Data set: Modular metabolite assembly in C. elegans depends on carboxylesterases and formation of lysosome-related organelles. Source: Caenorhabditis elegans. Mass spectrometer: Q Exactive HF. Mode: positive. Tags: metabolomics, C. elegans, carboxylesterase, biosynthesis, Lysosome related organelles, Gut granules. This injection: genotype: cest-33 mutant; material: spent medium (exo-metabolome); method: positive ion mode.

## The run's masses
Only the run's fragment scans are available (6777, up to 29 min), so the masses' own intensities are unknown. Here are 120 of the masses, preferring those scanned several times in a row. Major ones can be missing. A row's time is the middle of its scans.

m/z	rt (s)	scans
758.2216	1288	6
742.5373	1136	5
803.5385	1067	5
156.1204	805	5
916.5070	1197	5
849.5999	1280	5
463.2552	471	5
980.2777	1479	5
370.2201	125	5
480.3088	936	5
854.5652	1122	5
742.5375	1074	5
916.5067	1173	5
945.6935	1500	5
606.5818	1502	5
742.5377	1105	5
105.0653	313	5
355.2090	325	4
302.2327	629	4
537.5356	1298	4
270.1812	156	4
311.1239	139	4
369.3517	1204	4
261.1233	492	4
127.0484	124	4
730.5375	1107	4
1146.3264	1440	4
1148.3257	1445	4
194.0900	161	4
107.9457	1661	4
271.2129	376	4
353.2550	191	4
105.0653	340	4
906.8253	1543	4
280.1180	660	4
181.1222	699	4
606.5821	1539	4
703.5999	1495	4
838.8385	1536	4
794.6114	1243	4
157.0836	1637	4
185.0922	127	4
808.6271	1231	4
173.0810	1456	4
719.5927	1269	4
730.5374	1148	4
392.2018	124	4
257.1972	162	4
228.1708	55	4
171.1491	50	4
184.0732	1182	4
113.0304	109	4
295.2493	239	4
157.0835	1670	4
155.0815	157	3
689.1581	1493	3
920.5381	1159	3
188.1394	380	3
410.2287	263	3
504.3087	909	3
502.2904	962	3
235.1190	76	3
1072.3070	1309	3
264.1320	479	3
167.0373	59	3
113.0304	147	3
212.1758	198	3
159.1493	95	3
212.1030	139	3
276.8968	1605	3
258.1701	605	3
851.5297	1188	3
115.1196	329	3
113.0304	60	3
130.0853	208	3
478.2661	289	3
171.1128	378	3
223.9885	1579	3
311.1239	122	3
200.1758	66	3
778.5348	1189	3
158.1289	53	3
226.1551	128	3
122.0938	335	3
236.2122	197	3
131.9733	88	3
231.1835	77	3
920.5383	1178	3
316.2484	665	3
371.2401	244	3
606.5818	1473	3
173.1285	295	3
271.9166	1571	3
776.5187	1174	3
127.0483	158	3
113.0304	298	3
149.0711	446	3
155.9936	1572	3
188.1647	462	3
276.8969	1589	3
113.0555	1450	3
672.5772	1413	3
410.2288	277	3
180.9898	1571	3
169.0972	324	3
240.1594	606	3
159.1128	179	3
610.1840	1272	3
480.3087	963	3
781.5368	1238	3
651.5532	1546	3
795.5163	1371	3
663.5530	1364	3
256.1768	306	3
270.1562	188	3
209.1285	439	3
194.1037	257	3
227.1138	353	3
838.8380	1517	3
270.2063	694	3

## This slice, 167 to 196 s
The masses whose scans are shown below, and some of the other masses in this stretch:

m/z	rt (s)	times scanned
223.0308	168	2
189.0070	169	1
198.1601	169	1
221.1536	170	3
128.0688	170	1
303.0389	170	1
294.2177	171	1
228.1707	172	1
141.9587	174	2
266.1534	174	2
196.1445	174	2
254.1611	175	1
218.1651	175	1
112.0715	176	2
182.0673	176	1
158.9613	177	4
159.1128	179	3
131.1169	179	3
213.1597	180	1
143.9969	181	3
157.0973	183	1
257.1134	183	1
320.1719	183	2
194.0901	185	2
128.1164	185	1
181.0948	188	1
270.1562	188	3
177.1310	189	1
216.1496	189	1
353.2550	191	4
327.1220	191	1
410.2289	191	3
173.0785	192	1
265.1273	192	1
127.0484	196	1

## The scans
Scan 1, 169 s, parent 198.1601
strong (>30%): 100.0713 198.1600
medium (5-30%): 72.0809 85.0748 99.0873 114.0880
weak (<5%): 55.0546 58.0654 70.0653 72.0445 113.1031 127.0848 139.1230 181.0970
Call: Tentative composition C10H20N3O+. The call may need more than this one scan.

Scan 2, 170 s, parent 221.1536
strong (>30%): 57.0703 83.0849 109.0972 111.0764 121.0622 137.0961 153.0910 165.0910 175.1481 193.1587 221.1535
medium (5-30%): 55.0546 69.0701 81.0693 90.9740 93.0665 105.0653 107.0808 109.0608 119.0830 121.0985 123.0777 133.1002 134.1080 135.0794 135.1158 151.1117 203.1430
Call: Fragments: 193.1587 C13H21O+, 175.1481 C13H19+, 165.0910 C10H13O2+, 153.0910 C9H13O2+, 137.0961 C9H13O+, 83.0849 C6H11+. C14H21O2+; most likely C14H20O2 as [M+H]+. No structure assigned. Estimated probability 0.78.
Chance of each structure for C14H20O2 [M+H]+:
- 2,6-Di-tert-butyl-1,4-benzoquinone, CC(C)(C)C1=CC(=O)C=C(C(C)(C)C)C1=O, p=0.22
- 3,5-Di-tert-butyl-o-benzoquinone, CC(C)(C)C1=CC(=O)C(=O)C(C(C)(C)C)=C1, p=0.07
- CC(C)(C)C1=CC(=O)C(C(C)(C)C)=CC1=O, p=0.05
- not listed, p=0.66

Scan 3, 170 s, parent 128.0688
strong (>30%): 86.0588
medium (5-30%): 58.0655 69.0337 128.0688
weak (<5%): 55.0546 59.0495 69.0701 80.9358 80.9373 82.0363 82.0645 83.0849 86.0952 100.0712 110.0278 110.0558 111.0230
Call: Neutral losses: C2H2O to 86.0588.

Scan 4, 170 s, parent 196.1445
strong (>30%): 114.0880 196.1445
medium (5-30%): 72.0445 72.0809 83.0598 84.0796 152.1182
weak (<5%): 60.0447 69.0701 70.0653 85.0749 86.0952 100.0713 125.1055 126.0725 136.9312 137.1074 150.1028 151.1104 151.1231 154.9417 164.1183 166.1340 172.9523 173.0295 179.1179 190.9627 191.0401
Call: Assigned ions: 152.1182 C8H14N3+, 84.0796 C5H10N+, 83.0598 C4H7N2+, 72.0809 C4H10N+. Tentative composition C10H18N3O+. Estimated probability 0.59.

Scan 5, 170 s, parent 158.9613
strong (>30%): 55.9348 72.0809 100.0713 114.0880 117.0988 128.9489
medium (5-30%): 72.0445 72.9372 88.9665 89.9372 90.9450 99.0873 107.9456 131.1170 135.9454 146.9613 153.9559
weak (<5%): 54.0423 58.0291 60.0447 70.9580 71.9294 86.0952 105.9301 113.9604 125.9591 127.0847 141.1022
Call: Likely salt cluster ion. This scan alone may not settle the call. Estimated probability 0.95.

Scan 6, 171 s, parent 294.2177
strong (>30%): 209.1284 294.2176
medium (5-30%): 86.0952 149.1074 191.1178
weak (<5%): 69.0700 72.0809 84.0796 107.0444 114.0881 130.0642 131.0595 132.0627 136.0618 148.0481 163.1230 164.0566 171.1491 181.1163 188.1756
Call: Tentative composition C16H28N3O2+. Estimated probability 0.58.

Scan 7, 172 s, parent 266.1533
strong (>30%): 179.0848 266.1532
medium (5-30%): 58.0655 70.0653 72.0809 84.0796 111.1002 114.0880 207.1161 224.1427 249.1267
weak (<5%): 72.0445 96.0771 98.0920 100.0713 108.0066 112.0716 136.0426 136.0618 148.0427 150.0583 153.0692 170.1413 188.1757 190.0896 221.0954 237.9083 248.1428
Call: C10H24N3O3S+; most likely C10H23N3O3S as [M+H]+. No structure assigned. Estimated probability 0.87.

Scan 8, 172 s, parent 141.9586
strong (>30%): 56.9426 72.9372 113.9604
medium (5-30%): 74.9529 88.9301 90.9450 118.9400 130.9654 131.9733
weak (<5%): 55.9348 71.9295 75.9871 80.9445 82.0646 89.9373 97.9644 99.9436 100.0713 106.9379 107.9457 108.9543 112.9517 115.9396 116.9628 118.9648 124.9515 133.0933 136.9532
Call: Likely inorganic or metal-containing ion. Estimated probability 0.80.

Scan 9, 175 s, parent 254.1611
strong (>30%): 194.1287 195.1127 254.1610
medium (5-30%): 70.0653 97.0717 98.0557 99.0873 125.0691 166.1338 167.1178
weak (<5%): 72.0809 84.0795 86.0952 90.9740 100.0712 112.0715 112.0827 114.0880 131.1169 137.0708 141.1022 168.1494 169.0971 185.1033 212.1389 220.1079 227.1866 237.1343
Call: Assigned product ions: 195.1127 C10H15N2O2+, 194.1287 C10H16N3O+. C11H20N5O2+; most likely C11H19N5O2 as [M+H]+. No structure assigned. Estimated probability 0.94.
Chance of each structure for C11H19N5O2 [M+H]+:
- Verpacamide A, NC(N)=NCCCC1NC(=O)C2CCCN2C1=O, p=0.34
- not listed, p=0.66

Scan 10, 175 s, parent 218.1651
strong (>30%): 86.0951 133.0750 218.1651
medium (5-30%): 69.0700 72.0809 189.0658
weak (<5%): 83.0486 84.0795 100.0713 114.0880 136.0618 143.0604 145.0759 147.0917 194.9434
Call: Fragments with one fitting formula: 72.0809 C4H10N+, 69.0700 C5H9+.

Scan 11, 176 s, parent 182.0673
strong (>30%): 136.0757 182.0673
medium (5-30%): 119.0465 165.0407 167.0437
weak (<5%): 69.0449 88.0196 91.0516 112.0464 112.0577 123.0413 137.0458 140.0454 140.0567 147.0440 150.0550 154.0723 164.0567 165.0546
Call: C6H8N5O2+; most likely C6H7N5O2 as [M+H]+. No structure assigned.

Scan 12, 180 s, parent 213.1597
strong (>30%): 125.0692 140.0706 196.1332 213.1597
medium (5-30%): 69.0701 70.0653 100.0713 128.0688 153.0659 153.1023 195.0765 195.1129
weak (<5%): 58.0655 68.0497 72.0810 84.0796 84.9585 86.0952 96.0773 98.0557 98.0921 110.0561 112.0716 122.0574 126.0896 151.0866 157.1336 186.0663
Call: C11H21N2O2+; most likely C11H20N2O2 as [M+H]+. No structure assigned. Estimated probability 0.73.

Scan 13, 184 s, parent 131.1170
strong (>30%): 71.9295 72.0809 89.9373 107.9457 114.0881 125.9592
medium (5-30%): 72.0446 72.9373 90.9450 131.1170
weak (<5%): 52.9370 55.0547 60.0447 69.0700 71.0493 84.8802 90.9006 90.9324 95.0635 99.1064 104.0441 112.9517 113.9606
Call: Fragments with one fitting formula: 72.0809 C4H10N+, 72.0446 C3H6NO+.

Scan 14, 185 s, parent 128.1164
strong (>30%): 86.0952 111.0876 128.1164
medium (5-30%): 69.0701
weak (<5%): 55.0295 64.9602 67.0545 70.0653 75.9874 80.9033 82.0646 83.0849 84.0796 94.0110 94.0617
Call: Not annotated.

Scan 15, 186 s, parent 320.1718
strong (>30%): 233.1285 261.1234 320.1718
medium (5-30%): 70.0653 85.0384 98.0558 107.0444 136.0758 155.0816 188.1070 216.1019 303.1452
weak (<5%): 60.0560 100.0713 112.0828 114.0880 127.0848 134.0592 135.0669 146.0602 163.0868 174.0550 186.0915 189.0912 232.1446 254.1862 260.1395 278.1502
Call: Fragments: 261.1234 C14H17N2O3+, 233.1285 C13H17N2O2+, 216.1019 C13H14NO2+, 136.0758 C8H10NO+, 107.0444 C2H7N2O3+, 85.0384 C3H5N2O+. [M+H]+ of C15H21N5O3; a weak lead is N=C(N)NCCCC1NC(=O)C(Cc2ccc(O)cc2)NC1=O or something close to it. Estimated probability 0.51.

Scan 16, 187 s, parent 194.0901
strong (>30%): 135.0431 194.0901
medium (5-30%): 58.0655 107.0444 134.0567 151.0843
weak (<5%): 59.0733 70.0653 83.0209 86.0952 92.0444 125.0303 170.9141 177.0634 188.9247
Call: Fragment formulas: 177.0634 C7H10N2NaO2+, 151.0843 C6H12N2NaO+, 134.0567 C6H9NNaO+, 58.0655 C3H8N+. Tentative composition C7H13N3NaO2+.

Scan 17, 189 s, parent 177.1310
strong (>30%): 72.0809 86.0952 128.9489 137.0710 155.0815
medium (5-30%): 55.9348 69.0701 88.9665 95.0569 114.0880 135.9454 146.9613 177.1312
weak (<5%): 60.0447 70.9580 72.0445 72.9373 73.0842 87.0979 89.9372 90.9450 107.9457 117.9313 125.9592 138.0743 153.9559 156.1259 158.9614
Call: Not annotated.

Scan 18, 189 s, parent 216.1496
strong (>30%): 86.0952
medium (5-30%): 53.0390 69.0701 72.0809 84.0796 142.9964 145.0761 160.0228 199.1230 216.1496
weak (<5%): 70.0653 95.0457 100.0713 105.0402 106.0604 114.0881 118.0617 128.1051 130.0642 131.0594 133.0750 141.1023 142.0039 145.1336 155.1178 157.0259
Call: Fragments with one fitting formula: 72.0809 C4H10N+, 69.0701 C5H9+.

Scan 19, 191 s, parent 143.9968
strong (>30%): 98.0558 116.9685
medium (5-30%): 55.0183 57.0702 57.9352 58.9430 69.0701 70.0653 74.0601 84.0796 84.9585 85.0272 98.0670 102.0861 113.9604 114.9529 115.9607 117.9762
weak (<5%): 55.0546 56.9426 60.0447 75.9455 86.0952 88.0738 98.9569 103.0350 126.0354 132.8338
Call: Unknown.

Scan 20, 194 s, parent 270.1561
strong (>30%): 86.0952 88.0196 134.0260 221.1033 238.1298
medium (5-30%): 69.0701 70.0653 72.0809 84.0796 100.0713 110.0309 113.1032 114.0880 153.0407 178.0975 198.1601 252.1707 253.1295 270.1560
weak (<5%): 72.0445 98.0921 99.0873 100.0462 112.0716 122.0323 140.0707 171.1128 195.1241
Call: Assigned product ions: 238.1298 C10H16N5O2+, 221.1033 C10H13N4O2+, 178.0975 C9H12N3O+, 86.0952 C5H12N+. Tentative composition C11H20N5O3+. Estimated probability 0.51.

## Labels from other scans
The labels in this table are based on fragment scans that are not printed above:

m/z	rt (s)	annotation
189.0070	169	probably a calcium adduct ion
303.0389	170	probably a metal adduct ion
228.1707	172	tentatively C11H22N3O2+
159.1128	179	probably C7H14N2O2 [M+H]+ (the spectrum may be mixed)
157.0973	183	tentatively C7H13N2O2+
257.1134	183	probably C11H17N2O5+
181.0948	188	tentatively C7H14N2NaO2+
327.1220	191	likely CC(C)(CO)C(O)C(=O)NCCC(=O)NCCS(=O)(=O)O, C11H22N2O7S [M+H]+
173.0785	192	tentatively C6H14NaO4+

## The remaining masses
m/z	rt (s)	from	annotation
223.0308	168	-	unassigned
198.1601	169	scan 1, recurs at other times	tentatively C10H20N3O+ (perhaps background, or a peak's tail)
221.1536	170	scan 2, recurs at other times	probably C14H20O2 [M+H]+ (perhaps background, or a peak's tail)
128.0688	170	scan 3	unassigned
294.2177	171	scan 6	tentatively C16H28N3O2+
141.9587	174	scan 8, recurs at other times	probably an inorganic or metal-containing ion (perhaps background, or a peak's tail)
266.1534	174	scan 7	probably C10H23N3O3S [M+H]+
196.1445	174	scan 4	tentatively C10H18N3O+
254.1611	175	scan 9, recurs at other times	probably C11H19N5O2 [M+H]+ (perhaps background, or a peak's tail)
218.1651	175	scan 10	unassigned
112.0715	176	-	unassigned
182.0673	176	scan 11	probably C6H7N5O2 [M+H]+
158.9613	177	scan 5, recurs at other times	probably a salt cluster ion (perhaps background, or a peak's tail)
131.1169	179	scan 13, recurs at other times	unassigned (perhaps background, or a peak's tail)
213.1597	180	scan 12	probably C11H20N2O2 [M+H]+
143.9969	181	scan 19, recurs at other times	unassigned (perhaps background, or a peak's tail)
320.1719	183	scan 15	tentatively N=C(N)NCCCC1NC(=O)C(Cc2ccc(O)cc2)NC1=O or an isomer, C15H21N5O3 [M+H]+
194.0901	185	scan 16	tentatively C7H13N3NaO2+
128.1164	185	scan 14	unassigned
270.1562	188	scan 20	tentatively C11H20N5O3+
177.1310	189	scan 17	unassigned
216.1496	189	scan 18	unassigned
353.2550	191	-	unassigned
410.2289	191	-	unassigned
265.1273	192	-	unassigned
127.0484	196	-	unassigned